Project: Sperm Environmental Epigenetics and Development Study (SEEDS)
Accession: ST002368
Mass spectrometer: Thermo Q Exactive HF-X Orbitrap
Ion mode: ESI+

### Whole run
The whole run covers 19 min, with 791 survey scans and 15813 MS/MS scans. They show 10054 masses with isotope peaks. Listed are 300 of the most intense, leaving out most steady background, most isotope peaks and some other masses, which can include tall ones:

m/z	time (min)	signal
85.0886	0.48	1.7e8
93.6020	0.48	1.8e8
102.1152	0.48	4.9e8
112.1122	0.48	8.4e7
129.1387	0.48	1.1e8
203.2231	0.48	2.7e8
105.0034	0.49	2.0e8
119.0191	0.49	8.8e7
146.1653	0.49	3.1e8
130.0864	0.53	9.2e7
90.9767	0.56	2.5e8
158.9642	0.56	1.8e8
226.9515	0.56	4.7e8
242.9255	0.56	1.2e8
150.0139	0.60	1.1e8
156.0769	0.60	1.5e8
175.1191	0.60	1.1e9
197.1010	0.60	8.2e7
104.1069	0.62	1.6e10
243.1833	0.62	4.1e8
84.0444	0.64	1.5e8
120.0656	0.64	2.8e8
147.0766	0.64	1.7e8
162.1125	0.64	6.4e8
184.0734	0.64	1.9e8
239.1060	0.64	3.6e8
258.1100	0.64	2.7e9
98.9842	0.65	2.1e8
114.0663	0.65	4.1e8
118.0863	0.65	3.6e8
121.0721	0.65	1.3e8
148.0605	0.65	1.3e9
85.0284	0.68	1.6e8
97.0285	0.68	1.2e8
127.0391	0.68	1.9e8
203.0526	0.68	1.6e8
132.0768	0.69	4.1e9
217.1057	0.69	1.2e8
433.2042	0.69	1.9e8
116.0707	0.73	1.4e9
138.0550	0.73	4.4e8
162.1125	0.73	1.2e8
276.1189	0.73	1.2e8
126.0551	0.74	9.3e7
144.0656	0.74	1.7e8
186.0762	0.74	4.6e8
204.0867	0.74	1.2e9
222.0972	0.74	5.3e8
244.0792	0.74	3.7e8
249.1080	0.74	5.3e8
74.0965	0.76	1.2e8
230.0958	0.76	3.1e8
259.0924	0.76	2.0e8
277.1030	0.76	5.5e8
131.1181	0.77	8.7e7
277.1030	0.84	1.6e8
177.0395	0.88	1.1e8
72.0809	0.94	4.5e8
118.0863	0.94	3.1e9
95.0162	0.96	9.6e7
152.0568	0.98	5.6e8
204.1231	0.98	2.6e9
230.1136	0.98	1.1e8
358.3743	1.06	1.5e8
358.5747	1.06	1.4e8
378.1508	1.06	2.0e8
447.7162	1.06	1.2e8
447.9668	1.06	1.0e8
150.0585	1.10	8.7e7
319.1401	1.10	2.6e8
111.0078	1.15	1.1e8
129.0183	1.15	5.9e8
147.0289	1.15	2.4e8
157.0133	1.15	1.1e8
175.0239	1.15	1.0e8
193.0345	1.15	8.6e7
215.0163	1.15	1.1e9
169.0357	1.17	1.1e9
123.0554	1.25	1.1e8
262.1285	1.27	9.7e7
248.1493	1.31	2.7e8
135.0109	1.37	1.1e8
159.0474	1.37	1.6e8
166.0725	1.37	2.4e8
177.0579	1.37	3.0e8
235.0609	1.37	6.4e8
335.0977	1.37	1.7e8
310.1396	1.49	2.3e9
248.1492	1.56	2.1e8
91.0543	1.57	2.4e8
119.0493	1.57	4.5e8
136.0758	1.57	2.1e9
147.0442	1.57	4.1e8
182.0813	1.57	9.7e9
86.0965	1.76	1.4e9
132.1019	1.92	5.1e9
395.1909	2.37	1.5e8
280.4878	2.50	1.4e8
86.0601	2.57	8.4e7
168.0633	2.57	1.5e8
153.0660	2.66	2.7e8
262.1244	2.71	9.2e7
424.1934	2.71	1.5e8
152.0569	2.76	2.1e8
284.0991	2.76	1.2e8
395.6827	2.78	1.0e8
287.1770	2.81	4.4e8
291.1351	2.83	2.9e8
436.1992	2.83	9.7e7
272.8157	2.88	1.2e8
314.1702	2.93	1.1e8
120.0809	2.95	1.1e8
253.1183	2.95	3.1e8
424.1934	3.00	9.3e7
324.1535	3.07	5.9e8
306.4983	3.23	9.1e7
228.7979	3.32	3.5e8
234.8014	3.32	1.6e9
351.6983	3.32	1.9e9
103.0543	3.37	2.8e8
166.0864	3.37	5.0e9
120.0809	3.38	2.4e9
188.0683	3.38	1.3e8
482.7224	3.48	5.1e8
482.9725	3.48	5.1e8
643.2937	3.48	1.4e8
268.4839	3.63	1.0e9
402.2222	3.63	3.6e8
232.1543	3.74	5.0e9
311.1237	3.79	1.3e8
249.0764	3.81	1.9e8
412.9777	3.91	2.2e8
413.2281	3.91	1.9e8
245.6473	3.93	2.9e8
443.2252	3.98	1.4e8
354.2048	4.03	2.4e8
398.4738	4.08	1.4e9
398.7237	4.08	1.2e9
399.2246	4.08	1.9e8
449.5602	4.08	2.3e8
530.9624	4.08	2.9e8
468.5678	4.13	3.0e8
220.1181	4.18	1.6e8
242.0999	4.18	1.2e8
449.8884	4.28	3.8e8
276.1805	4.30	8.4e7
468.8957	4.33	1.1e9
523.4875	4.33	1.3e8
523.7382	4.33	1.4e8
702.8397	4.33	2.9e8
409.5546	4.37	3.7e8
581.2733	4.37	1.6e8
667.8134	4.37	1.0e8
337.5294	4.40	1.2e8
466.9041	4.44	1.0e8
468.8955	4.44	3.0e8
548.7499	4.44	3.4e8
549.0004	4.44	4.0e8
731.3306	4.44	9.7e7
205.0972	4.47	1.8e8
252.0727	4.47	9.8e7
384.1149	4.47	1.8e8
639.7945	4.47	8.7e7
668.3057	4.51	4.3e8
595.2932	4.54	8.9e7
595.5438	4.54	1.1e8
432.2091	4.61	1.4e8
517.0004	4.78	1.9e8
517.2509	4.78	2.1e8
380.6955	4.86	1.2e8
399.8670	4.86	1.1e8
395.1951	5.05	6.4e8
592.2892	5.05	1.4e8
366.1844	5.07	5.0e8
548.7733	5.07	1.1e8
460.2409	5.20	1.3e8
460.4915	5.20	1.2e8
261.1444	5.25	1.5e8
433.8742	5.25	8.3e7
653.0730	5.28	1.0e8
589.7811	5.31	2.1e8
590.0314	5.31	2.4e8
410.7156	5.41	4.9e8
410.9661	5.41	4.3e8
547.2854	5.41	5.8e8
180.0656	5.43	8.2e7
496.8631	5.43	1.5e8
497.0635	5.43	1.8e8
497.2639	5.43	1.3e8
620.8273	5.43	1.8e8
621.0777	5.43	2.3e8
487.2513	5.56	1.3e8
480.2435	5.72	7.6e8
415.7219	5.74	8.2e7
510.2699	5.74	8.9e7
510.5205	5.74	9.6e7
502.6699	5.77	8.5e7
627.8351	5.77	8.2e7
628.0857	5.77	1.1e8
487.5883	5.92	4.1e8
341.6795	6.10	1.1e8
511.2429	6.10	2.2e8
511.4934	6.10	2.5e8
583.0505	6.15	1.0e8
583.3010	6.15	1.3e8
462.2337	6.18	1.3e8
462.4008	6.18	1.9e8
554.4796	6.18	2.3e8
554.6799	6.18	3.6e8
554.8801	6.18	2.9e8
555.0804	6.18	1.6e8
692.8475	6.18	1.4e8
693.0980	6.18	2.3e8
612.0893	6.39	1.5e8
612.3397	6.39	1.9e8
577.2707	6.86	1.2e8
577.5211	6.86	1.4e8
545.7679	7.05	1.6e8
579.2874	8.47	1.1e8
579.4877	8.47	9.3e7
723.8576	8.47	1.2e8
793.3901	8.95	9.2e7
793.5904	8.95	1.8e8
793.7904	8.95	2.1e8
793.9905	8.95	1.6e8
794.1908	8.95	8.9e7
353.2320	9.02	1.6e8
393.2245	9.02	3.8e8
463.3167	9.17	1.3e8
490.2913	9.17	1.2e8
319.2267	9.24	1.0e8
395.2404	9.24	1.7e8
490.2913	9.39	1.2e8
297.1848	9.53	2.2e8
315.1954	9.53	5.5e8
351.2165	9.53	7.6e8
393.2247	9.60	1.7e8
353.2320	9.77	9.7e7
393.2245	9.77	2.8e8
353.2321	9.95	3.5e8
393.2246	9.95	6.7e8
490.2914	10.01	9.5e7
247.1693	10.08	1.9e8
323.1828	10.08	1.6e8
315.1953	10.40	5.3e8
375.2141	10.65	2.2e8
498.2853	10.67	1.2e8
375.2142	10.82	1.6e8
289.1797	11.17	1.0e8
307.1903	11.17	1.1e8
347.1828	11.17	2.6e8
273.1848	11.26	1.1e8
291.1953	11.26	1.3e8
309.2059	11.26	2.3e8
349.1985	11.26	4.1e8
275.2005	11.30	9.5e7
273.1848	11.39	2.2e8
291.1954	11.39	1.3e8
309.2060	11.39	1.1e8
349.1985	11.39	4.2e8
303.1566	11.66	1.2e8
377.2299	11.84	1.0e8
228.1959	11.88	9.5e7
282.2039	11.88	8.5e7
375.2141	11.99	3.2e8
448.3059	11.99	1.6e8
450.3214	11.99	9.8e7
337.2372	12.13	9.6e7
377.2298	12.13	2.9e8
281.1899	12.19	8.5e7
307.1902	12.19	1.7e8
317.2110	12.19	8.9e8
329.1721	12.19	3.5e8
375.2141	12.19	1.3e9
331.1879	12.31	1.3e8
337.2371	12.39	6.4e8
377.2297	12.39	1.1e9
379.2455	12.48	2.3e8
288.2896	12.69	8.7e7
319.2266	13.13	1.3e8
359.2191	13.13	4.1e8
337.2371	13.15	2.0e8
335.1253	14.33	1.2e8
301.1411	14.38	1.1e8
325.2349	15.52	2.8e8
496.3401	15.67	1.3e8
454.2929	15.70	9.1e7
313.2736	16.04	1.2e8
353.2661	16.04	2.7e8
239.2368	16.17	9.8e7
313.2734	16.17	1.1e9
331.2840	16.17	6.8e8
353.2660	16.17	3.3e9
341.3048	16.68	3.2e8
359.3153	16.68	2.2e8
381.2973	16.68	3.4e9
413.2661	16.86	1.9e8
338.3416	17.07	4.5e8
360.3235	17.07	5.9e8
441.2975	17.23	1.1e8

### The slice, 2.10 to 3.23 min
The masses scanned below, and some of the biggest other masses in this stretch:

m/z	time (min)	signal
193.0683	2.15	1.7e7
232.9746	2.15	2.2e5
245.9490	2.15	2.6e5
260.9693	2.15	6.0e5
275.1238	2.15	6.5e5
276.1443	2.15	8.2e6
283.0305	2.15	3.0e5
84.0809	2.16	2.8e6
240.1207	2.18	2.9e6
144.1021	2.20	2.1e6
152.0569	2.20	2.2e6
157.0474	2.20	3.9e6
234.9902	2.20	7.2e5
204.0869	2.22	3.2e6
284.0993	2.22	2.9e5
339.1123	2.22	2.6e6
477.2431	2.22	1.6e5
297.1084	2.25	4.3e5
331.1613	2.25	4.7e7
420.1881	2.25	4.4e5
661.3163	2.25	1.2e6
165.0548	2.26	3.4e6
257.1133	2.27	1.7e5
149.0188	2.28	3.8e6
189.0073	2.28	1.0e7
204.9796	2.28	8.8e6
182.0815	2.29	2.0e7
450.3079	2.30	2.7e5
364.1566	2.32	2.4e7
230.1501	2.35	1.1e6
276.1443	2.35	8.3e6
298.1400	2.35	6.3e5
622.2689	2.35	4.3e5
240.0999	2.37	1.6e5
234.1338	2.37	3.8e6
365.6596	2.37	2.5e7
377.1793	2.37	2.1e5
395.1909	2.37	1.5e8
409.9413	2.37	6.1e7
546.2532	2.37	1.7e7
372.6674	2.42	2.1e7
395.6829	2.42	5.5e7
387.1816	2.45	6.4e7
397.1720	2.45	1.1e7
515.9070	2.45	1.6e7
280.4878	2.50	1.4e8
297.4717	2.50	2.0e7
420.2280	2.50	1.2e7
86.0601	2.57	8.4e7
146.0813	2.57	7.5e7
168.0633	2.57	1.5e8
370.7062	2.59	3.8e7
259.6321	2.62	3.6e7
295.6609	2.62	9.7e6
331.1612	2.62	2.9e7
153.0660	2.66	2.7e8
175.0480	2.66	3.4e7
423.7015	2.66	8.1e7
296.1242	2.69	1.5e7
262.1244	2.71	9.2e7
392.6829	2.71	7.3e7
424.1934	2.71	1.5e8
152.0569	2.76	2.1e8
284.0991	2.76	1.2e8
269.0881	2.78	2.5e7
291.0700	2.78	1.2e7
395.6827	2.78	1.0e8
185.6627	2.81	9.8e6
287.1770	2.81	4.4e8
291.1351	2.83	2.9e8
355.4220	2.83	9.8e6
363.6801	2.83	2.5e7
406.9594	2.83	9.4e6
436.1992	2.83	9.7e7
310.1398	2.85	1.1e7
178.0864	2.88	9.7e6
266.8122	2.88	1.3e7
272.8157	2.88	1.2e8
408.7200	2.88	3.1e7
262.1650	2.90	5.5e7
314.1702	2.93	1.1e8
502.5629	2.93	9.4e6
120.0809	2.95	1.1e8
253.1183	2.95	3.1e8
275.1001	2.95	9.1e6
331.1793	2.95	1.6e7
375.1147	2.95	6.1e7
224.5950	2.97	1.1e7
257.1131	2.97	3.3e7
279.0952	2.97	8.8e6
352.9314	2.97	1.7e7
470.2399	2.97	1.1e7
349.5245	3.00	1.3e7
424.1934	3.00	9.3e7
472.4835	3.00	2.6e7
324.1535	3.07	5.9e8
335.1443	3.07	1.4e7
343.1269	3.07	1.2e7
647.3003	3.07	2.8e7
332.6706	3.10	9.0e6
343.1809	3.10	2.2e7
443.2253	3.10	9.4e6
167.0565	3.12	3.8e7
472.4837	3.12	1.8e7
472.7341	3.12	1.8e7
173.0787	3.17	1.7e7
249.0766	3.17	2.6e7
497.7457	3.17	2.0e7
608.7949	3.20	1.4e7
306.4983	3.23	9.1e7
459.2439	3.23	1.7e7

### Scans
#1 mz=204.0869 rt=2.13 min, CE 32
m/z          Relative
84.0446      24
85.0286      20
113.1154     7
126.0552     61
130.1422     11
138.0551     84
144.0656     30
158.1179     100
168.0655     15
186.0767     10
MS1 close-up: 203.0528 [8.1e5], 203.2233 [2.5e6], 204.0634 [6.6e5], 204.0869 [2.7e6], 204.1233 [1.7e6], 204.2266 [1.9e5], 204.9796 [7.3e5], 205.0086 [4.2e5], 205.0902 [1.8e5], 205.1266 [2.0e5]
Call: Assigned ions: 144.0656 C6H10NO3+, 138.0551 C7H8NO2+, 126.0552 C6H8NO2+. Likely formula C8H13NO5 ([M+H]+, ion C8H14NO5+). Estimated probability 0.77. The spectrum may be mixed.
Ranked candidates for C8H13NO5 [M+H]+: N2-Acetyl-aminoadipate, CC(=O)NC(CCCC(=O)O)C(=O)O (0.20); other (0.80)

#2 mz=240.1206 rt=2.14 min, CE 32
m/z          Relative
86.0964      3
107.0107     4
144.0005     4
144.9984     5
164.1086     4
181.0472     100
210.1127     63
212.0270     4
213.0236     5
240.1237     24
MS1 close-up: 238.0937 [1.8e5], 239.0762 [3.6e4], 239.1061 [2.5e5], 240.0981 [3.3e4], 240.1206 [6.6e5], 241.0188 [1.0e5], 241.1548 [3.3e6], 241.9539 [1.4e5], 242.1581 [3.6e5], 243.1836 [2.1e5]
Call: [M+Na]+ of C10H19NO4, probably Propionylcarnitine, CCC(=O)OC(CC(=O)[O-])C[N+](C)(C)C. This scan alone may not settle the call. Estimated probability 0.81.
Ranked candidates for C10H19NO4 [M+Na]+: Propionylcarnitine, CCC(=O)OC(CC(=O)[O-])C[N+](C)(C)C (0.81); other (0.19)

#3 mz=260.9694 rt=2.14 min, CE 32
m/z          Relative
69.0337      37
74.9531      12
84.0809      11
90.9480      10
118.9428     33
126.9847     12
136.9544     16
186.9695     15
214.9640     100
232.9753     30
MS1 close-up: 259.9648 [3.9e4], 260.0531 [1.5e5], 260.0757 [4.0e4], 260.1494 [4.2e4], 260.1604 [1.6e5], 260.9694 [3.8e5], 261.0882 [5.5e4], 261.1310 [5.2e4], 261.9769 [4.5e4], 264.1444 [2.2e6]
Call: Losses from the precursor: CO to 232.9753, CH2O2 to 214.9640, C2H2O3 to 186.9695.

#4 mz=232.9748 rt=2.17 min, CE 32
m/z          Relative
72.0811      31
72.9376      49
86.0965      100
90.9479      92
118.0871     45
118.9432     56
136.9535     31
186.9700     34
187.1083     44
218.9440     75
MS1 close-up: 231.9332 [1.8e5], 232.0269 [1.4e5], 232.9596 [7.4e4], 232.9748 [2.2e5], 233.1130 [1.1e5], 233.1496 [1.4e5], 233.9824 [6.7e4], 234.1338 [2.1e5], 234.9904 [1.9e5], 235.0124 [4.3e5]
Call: Losses from the precursor: CH2O2 to 186.9700. The spectrum may be mixed.

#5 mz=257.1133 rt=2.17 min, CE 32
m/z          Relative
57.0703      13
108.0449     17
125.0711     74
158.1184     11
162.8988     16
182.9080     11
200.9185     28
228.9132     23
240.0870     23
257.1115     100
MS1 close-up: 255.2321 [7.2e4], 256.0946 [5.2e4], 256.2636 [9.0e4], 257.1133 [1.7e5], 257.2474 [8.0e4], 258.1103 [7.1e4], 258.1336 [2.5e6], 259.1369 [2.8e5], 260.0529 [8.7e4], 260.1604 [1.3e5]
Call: Losses from the precursor: NH3 to 240.0870, C5H8O4 to 125.0711. Low-mass fragments fit 125.0711 C6H9N2O+, 108.0449 C6H6NO+, 57.0703 C4H9+.

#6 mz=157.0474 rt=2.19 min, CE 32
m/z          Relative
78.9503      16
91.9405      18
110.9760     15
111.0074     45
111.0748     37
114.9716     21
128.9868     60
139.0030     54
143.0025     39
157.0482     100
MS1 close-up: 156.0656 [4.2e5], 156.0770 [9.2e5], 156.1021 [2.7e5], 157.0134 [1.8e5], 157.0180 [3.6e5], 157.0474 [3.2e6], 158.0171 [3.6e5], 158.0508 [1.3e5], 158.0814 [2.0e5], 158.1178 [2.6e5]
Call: Low-mass fragments fit 111.0074 C5H3O3+.

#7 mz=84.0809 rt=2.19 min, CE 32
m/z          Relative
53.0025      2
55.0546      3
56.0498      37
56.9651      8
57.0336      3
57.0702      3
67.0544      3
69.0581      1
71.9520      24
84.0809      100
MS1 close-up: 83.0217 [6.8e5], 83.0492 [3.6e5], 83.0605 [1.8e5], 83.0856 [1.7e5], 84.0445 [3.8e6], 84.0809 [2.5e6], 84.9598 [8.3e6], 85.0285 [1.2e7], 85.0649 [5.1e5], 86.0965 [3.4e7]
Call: Assigned product ions: 67.0544 C5H7+, 56.0498 C3H6N+. Ion formula C5H10N+; adduct and structure open. Estimated probability 1.00.
Ranked candidates: Prolinol, OCC1CCCN1 as [M+H-H2O]+ (0.06); piperidin-3-ol, OC1CCCNC1 as [M+H-H2O]+ (0.06); Tetrahydropyridine, C1=CNCCC1 as [M+H]+ (0.05); other (0.83)

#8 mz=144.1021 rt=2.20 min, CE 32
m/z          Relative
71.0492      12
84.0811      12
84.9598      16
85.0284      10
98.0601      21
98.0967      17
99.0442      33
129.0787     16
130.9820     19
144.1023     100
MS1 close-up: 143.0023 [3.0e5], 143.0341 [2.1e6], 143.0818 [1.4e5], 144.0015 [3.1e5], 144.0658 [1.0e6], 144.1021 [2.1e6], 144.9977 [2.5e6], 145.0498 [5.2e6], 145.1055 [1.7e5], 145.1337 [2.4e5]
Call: Ion formula C7H14NO2+; adduct and structure open. Estimated probability 0.98.

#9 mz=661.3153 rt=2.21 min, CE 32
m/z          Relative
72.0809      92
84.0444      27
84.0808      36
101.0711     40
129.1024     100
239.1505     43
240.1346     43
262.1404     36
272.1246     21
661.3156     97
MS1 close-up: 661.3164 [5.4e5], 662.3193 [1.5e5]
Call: Assigned ions: 240.1346 C11H18N3O3+, 239.1505 C11H19N4O2+, 129.1024 C6H13N2O+, 72.0809 C4H10N+. Likely formula C26H44N8O12 ([M+H]+, ion C26H45N8O12+). Estimated probability 0.98. Class: Carboxylic acids and derivatives.
Ranked candidates for C26H44N8O12 [M+H]+: CC(C)C(NC(=O)CNC(=O)C(N)CC(=O)O)C(=O)NC(CCC(N)=O)C(=O)NC(CCCCN)C(=O)NC(CC(=O)O)C(=O)O (in silico) (0.11); other (0.89)

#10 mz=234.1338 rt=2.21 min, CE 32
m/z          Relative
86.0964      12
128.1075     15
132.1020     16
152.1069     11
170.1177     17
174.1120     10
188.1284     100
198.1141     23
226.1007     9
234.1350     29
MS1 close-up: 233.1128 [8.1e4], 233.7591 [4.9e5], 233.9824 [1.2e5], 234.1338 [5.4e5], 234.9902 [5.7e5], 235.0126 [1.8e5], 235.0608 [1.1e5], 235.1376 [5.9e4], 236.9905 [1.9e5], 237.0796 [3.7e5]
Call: Likely formula C10H19NO5 ([M+H]+, ion C10H20NO5+). Estimated probability 0.92. Class: Carboxylic acids and derivatives.
Ranked candidates for C10H19NO5 [M+H]+: CC(C)CC(NCC(O)CC(=O)O)C(=O)O (in silico) (0.16); CC(C)CC(NCCC(O)C(=O)O)C(=O)O (0.11); other (0.73)

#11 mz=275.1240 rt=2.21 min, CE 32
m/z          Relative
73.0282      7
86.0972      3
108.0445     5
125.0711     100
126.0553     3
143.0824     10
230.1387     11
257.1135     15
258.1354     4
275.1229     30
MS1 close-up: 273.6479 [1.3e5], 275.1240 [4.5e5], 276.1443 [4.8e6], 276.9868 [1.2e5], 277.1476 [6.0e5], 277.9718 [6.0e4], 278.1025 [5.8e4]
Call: Likely formula C11H18N2O6 ([M+H]+, ion C11H19N2O6+). Estimated probability 0.97.

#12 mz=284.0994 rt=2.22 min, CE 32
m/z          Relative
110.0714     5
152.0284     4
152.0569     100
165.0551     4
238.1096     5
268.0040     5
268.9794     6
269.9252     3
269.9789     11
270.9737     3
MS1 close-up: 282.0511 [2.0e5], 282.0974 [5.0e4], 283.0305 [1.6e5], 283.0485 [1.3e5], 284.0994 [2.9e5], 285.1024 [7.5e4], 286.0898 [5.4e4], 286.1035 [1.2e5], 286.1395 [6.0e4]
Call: Likely formula C10H13N5O5 ([M+H]+, ion C10H14N5O5+). Estimated probability 0.81.
Ranked candidates for C10H13N5O5 [M+H]+: Guanosine, Nc1nc2c(ncn2C2OC(CO)C(O)C2O)c(=O)[nH]1 (0.16); Crotonoside, Nc1nc(O)nc2c1ncn2C1OC(CO)C(O)C1O (0.04); 9-pentofuranosyl-9H-purin-6-amine 1-oxide, N=c1c2ncn(C3OC(CO)C(O)C3O)c2ncn1O (0.03); other (0.77)

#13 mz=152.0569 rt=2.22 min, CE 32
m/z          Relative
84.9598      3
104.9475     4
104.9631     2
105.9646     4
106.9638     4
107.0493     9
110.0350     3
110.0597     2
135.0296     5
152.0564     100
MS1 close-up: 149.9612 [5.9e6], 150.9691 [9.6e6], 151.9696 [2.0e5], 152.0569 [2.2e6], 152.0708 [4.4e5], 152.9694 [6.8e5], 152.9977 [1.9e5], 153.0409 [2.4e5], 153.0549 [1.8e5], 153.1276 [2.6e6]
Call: Tentative composition C5H6N5O+. This spectrum alone may not be enough to confirm it.

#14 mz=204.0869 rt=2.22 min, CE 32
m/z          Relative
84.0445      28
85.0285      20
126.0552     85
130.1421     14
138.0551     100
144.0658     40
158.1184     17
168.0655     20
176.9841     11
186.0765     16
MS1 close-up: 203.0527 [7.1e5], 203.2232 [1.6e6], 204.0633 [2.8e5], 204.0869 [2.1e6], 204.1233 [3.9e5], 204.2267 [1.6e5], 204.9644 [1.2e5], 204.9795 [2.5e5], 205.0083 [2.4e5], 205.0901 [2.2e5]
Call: Ion formula C8H14NO5+; adduct and structure open. Estimated probability 1.00. Class: Organooxygen compounds. May be an in-source fragment.

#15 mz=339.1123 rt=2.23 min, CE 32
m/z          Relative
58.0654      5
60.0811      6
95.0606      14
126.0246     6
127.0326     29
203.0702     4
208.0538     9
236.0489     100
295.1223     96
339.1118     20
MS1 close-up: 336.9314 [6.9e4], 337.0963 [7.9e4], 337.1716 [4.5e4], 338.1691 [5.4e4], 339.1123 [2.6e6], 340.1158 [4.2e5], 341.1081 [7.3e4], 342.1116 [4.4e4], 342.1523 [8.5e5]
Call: Tentative composition C14H19N4O4S+. Estimated probability 0.85.

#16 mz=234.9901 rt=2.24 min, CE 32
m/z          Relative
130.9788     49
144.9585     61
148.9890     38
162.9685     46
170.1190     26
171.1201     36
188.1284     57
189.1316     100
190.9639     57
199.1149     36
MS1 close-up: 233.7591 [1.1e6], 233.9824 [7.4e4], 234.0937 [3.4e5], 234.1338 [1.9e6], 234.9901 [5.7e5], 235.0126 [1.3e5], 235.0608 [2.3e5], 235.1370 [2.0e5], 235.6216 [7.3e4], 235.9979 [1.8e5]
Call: Losses from the precursor: C3H2O3 to 148.9890. The spectrum may be mixed.

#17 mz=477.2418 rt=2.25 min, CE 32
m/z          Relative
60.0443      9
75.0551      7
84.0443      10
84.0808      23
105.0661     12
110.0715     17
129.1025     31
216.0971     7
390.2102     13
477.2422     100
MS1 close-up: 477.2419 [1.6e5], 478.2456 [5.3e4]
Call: Low-mass fragments fit 129.1025 C6H13N2O+, 110.0715 C5H8N3+, 105.0661 C3H9N2O2+, 84.0808 C5H10N+, 84.0443 C4H6NO+.

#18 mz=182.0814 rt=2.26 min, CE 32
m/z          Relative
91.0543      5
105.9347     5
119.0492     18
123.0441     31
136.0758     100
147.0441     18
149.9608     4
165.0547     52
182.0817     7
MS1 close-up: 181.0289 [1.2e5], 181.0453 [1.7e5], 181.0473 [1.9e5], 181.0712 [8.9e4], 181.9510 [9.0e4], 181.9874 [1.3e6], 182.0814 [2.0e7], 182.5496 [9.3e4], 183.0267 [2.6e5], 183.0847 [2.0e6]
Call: C9H11NO3, seen as [M+H]+. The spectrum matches Tyrosine, NC(Cc1ccc(O)cc1)C(=O)O (MSI level 2). (Organic acids and derivatives > Carboxylic acids and derivatives)

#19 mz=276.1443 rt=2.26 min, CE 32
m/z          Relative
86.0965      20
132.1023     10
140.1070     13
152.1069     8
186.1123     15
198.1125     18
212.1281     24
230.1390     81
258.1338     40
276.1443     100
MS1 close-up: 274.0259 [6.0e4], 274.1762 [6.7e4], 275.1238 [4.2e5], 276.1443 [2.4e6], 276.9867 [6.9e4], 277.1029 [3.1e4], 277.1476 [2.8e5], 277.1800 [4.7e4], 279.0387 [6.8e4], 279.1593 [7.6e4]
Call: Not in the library, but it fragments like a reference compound (CC(C)CC(NC(C=O)C(O)C(O)C(O)CO)C(=O)O) offset by -18.0106 = -H2O. Ion formula C12H22NO6+. Probably water lost: an anhydro form, or an in-source dehydration ion of the same compound; the site is not known. The formula is firmer than the structure.

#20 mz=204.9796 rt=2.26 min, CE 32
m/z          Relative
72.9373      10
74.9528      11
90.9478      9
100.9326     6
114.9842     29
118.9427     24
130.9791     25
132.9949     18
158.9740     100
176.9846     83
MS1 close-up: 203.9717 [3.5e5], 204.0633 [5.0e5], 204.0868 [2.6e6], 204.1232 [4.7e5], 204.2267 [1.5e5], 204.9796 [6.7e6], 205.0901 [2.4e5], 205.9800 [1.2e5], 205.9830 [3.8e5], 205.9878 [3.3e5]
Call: Likely inorganic or metal-containing ion. Estimated probability 0.80.

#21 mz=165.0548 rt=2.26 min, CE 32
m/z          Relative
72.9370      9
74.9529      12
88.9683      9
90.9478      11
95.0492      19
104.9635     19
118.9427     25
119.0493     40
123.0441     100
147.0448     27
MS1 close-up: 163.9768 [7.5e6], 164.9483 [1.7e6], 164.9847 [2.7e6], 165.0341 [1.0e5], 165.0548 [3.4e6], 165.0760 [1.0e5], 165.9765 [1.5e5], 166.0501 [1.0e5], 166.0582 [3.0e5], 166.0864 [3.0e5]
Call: Ion formula C9H9O3+; adduct and structure open. May be an in-source fragment. Estimated probability 1.00.

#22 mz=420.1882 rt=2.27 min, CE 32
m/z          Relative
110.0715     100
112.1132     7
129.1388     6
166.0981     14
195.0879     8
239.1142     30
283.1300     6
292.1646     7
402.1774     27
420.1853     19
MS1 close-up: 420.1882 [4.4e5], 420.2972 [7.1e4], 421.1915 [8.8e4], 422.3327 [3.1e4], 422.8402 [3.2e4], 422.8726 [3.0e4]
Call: Peaks explained: 402.1774 C19H24N5O5+, 239.1142 C10H15N4O3+, 166.0981 C8H12N3O+, 110.0715 C5H8N3+. Tentatively CC(O)C(NC(=O)C(N)Cc1cnc[nH]1)C(=O)NC(Cc1ccc(O)cc1)C(=O)O or a related isomer (C19H25N5O6, [M+H]+). Estimated probability 0.63. Class: Polypeptides.

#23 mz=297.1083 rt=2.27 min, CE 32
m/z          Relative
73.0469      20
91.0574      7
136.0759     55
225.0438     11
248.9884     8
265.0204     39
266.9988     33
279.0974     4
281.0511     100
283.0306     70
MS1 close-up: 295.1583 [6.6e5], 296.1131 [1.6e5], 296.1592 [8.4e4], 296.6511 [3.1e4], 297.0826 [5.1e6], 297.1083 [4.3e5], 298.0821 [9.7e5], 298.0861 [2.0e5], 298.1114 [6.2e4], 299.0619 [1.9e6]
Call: Likely siloxane background ion. Estimated probability 0.95. The spectrum may be mixed.

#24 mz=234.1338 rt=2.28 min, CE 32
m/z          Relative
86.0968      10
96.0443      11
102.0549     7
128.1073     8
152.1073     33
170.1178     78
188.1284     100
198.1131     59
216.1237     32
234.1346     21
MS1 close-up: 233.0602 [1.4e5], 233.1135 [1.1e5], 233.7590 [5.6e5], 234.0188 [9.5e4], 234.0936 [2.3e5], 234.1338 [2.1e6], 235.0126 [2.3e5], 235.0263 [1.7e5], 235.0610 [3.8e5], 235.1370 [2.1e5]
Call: Fragments: 216.1237 C10H18NO4+, 198.1131 C10H16NO3+, 188.1284 C9H18NO3+, 170.1178 C9H16NO2+, 152.1073 C9H14NO+, 86.0968 C5H12N+. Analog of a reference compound (CC(CO)NC(CCC(=O)O)C(=O)O); mass difference +28.0313, +C2H4. Likely C10H19NO5, observed as [M+H]+. The scaffold is a hypothesis.

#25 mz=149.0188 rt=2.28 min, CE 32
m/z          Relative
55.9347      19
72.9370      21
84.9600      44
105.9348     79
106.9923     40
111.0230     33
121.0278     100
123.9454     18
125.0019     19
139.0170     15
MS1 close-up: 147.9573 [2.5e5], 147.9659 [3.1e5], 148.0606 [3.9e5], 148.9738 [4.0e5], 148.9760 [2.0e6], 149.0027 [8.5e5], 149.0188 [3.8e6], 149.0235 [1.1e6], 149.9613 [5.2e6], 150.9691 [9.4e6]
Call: Unassigned. The spectrum may be mixed.

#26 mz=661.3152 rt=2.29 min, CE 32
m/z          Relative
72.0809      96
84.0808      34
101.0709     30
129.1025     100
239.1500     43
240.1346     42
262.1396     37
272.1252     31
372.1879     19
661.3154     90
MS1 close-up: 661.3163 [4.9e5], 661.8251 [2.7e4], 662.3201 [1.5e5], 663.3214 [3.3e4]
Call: Likely formula C26H44N8O12 ([M+H]+, ion C26H45N8O12+). Estimated probability 0.97. Class: Carboxylic acids and derivatives.
Ranked candidates for C26H44N8O12 [M+H]+: CC(C)C(NC(=O)CNC(=O)C(N)CC(=O)O)C(=O)NC(CCC(N)=O)C(=O)NC(CCCCN)C(=O)NC(CC(=O)O)C(=O)O (in silico) (0.11); other (0.89)

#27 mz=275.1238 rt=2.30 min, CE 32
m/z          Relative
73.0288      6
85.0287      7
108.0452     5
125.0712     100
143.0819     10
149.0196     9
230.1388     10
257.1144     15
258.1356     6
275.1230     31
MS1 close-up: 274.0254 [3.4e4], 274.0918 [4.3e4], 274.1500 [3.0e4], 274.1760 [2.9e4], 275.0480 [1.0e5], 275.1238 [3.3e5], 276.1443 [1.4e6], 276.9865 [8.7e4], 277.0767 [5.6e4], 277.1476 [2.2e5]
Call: Likely formula C11H18N2O6 ([M+H]+, ion C11H19N2O6+). Estimated probability 0.96.

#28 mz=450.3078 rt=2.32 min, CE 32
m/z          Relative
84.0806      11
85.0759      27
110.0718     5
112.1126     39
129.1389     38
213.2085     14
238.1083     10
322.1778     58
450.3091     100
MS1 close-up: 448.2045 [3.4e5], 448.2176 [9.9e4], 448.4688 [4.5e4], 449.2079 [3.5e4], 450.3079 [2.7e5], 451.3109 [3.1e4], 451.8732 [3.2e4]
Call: Low-mass fragments fit 129.1389 C7H17N2+, 112.1126 C7H14N+, 110.0718 C5H8N3+, 85.0759 C4H9N2+, 84.0806 C5H10N+.

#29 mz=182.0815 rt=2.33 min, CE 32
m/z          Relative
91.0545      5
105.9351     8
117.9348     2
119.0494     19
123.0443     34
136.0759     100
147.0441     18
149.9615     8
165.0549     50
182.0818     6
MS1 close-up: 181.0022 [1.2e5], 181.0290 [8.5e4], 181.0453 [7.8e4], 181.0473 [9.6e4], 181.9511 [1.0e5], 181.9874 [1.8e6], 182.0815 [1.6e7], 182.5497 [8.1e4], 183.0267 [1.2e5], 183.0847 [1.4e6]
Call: The precursor loses H3N (ammonia) to 165.0549, CH2O2 (formic acid (or H2O + CO)) to 136.0759. Characteristic ions: 136.0759 tyrosine immonium, 91.0545 benzyl/tropylium. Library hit: Tyrosine; C9H11NO3; [M+H]+; c1(O)ccc(CC(N)C(=O)O)cc1. (Organic acids and derivatives / Carboxylic acids and derivatives)

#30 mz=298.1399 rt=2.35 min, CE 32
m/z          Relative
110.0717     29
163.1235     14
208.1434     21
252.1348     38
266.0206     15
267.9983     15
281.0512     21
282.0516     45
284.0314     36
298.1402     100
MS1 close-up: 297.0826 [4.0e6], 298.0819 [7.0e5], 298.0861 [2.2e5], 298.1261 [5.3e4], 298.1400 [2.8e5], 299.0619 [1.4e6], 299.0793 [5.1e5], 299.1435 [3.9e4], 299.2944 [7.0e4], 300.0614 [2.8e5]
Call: Tentative composition C13H20N3O5+. Another ion of the same compound would help confirm this. The spectrum may be mixed.

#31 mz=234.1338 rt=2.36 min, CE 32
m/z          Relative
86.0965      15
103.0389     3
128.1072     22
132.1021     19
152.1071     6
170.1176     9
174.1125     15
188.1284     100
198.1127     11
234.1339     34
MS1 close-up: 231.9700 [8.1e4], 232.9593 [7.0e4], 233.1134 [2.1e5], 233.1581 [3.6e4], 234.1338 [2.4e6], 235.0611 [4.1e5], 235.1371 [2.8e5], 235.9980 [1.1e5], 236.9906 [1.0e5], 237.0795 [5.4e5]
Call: Peaks explained: 188.1284 C9H18NO3+, 132.1021 C6H14NO2+. Level 3: related to the [M+H]+ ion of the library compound, CC(C)CC(NCC(O)C(O)CO)C(=O)O, with -H2 (-2.0157 Da). Formula C10H19NO5, [M+H]+. Treat the relationship as a lead only.

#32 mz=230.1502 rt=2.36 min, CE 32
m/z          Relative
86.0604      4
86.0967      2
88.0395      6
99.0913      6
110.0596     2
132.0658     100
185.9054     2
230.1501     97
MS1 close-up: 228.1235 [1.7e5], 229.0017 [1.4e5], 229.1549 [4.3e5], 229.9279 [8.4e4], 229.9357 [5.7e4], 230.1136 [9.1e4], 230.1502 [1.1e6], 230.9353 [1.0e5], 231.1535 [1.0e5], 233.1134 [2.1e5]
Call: Level 4: C10H19N3O3 | [M+H]+.

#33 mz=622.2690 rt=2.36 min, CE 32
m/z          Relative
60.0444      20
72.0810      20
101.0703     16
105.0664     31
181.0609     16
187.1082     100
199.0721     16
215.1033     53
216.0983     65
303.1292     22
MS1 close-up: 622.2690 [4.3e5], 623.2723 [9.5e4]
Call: Tentative formulas, best first: C32H40N5O6S+ 0.09. Low-mass fragments fit 105.0664 C3H9N2O2+, 72.0810 C4H10N+, 60.0444 C2H6NO+.

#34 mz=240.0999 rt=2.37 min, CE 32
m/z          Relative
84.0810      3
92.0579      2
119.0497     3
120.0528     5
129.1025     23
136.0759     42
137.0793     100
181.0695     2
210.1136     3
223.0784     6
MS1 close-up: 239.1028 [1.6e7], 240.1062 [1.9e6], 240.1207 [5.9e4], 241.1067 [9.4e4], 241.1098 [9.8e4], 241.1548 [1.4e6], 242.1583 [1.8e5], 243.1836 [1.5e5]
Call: Low-mass fragments fit 136.0759 C8H10NO+, 129.1025 C6H13N2O+. The spectrum may be mixed.

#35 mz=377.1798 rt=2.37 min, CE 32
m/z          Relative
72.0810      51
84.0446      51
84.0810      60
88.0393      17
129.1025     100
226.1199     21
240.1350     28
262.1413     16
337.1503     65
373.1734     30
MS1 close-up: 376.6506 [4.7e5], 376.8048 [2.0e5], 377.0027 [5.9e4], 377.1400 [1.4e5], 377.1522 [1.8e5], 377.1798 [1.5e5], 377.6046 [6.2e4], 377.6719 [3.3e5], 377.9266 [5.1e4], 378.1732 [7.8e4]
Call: Low-mass fragments fit 129.1025 C6H13N2O+, 88.0393 C3H6NO2+, 84.0810 C5H10N+, 84.0446 C4H6NO+, 72.0810 C4H10N+. The spectrum may be mixed.

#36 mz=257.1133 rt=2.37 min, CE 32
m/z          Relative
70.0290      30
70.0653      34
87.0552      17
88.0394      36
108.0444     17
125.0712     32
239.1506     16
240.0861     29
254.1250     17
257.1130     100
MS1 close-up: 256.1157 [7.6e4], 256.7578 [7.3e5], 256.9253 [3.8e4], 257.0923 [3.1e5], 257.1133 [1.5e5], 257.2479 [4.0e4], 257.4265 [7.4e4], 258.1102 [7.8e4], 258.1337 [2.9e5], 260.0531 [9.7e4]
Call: Peaks explained: 125.0712 C6H9N2O+, 88.0394 C3H6NO2+, 70.0653 C4H8N+, 70.0290 C3H4NO+. Tentative composition C11H17N2O5+. Estimated probability 0.65. The spectrum may be mixed.

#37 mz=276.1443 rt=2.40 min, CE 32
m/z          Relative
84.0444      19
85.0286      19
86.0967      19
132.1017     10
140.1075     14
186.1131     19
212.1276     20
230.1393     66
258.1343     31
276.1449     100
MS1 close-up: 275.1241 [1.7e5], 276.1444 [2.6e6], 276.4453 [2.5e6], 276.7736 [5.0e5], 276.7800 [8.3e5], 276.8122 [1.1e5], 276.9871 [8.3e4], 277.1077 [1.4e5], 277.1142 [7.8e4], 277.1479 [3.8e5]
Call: Fragment formulas: 258.1343 C12H20NO5+, 230.1393 C11H20NO4+. Ion formula C12H22NO6+; adduct and structure open. Estimated probability 1.00. Class: Carboxylic acids and derivatives.

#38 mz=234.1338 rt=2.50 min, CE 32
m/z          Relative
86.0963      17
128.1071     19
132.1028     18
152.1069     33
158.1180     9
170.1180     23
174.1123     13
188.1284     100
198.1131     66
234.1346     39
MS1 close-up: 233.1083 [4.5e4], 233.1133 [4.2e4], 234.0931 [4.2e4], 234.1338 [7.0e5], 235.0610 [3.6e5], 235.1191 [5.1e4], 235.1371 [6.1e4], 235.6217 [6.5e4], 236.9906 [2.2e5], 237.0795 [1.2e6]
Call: Likely formula C10H19NO5 ([M+H]+, ion C10H20NO5+). Estimated probability 0.99. Class: Carboxylic acids and derivatives.
Ranked candidates for C10H19NO5 [M+H]+: O=C(O)CCC(NCCCCCO)C(=O)O (in silico) (0.10); CC(C)CC(NC(C(=O)O)C(C)O)C(=O)O (0.06); other (0.84)

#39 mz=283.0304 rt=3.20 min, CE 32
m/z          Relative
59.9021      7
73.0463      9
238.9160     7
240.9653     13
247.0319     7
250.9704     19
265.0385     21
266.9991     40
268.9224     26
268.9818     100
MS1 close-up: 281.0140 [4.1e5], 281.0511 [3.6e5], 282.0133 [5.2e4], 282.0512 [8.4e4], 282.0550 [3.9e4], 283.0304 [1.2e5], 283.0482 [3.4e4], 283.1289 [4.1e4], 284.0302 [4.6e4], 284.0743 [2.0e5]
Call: Likely inorganic or metal-containing ion. Estimated probability 0.80.

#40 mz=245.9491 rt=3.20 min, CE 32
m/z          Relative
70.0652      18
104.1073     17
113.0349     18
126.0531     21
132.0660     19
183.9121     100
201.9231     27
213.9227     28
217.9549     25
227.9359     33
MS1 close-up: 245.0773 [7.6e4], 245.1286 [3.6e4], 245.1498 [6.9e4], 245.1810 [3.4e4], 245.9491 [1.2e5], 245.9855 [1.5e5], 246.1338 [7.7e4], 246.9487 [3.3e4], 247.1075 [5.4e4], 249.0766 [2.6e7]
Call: Likely inorganic or metal-containing ion. Estimated probability 0.80. The spectrum may be mixed.

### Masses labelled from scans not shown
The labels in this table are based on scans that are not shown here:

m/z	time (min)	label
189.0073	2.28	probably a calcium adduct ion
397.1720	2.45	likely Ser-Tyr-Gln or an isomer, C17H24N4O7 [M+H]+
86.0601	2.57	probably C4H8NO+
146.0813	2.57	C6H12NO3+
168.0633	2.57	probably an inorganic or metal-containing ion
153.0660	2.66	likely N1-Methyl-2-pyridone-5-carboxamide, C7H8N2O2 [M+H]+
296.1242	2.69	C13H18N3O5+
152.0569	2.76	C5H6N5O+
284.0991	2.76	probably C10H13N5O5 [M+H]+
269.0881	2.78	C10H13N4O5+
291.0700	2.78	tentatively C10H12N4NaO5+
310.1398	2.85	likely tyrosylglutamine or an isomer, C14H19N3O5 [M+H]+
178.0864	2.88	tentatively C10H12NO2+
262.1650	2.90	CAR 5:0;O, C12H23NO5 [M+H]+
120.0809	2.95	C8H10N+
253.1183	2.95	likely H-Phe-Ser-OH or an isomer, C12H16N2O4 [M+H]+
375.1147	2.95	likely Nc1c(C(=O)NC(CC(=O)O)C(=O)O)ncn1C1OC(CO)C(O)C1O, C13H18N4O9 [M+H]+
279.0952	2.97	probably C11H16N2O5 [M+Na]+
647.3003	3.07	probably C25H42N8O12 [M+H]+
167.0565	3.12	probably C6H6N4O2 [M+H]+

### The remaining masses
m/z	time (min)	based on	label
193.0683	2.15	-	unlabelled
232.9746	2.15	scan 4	unlabelled
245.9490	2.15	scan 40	probably an inorganic or metal-containing ion
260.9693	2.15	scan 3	unlabelled
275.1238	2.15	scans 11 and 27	probably C11H18N2O6 [M+H]+
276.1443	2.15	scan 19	C12H22NO6+
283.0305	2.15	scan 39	probably an inorganic or metal-containing ion
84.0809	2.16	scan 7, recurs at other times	C5H10N+ (perhaps background, or a peak's tail)
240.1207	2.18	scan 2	likely Propionylcarnitine, C10H19NO4 [M+Na]+
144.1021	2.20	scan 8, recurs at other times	C7H14NO2+ (perhaps background, or a peak's tail)
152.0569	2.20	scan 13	tentatively C5H6N5O+
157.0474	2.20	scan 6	unlabelled
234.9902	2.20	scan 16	unlabelled
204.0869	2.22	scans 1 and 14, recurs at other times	probably C8H13NO5 [M+H]+ (the spectrum may be mixed) (perhaps background, or a peak's tail)
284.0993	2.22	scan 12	probably C10H13N5O5 [M+H]+
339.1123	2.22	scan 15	tentatively C14H19N4O4S+
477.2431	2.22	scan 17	unlabelled
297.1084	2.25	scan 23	probably a siloxane background ion
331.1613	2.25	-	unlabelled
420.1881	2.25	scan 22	tentatively CC(O)C(NC(=O)C(N)Cc1cnc[nH]1)C(=O)NC(Cc1ccc(O)cc1)C(=O)O or an isomer, C19H25N5O6 [M+H]+
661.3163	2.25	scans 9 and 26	probably C26H44N8O12 [M+H]+
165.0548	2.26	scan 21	C9H9O3+
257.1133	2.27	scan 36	tentatively C11H17N2O5+ (the spectrum may be mixed)
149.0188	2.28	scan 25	unlabelled
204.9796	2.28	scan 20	probably an inorganic or metal-containing ion
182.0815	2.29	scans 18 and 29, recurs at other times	putatively Tyrosine, C9H11NO3 [M+H]+ (perhaps background, or a peak's tail)
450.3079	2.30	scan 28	unlabelled
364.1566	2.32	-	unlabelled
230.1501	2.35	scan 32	probably C10H19N3O3 [M+H]+
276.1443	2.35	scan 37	C12H22NO6+
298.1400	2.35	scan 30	tentatively C13H20N3O5+ (the spectrum may be mixed)
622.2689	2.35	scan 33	unlabelled
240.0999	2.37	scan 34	unlabelled
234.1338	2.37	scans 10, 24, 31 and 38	probably C10H19NO5 [M+H]+
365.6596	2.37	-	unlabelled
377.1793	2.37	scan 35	unlabelled
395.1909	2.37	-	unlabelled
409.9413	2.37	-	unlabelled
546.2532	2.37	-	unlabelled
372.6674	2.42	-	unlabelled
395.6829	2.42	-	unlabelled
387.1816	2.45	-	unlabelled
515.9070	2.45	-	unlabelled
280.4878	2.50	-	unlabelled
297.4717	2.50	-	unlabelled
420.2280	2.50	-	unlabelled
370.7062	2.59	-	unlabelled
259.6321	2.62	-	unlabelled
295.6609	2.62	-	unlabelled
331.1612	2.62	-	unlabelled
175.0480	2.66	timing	probably [M+Na]+ of the molecule that gives 153.0660 (likely N1-Methyl-2-pyridone-5-carboxamide)
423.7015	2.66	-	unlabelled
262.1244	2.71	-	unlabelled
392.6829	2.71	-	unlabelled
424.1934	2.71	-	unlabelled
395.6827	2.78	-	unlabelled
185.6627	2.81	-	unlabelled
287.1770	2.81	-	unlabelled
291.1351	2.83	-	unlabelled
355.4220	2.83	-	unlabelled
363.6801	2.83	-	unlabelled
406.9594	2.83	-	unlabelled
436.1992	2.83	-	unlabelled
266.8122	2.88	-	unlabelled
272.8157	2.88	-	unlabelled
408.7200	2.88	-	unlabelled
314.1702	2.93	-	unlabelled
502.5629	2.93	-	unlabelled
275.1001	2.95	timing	probably [M+Na]+ of the molecule that gives 253.1183 (likely H-Phe-Ser-OH or an isomer)
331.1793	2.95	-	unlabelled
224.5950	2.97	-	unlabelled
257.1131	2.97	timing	probably [M+H]+ of the molecule that gives 279.0952 (C11H16N2O5)
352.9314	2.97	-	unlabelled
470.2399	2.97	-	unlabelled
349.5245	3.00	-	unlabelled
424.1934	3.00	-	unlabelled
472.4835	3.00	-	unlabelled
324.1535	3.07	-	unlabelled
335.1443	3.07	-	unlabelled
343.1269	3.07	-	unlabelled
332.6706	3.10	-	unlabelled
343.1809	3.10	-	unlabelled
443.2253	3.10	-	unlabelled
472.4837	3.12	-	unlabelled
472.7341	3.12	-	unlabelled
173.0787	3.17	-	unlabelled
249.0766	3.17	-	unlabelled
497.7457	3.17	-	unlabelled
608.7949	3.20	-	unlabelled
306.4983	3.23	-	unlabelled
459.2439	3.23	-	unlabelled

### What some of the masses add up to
- At 2.66 min, 2 masses probably come from one molecule, likely N1-Methyl-2-pyridone-5-carboxamide (C7H8N2O2): 153.0660 [M+H]+ and 175.0480 [M+Na]+.
- At 2.95 min, 2 masses probably come from one molecule, likely H-Phe-Ser-OH or an isomer (C12H16N2O4): 253.1183 [M+H]+ and 275.1001 [M+Na]+.
- At 2.97 min, 2 masses probably come from one molecule, C11H16N2O5: 279.0952 [M+Na]+ and 257.1131 [M+H]+.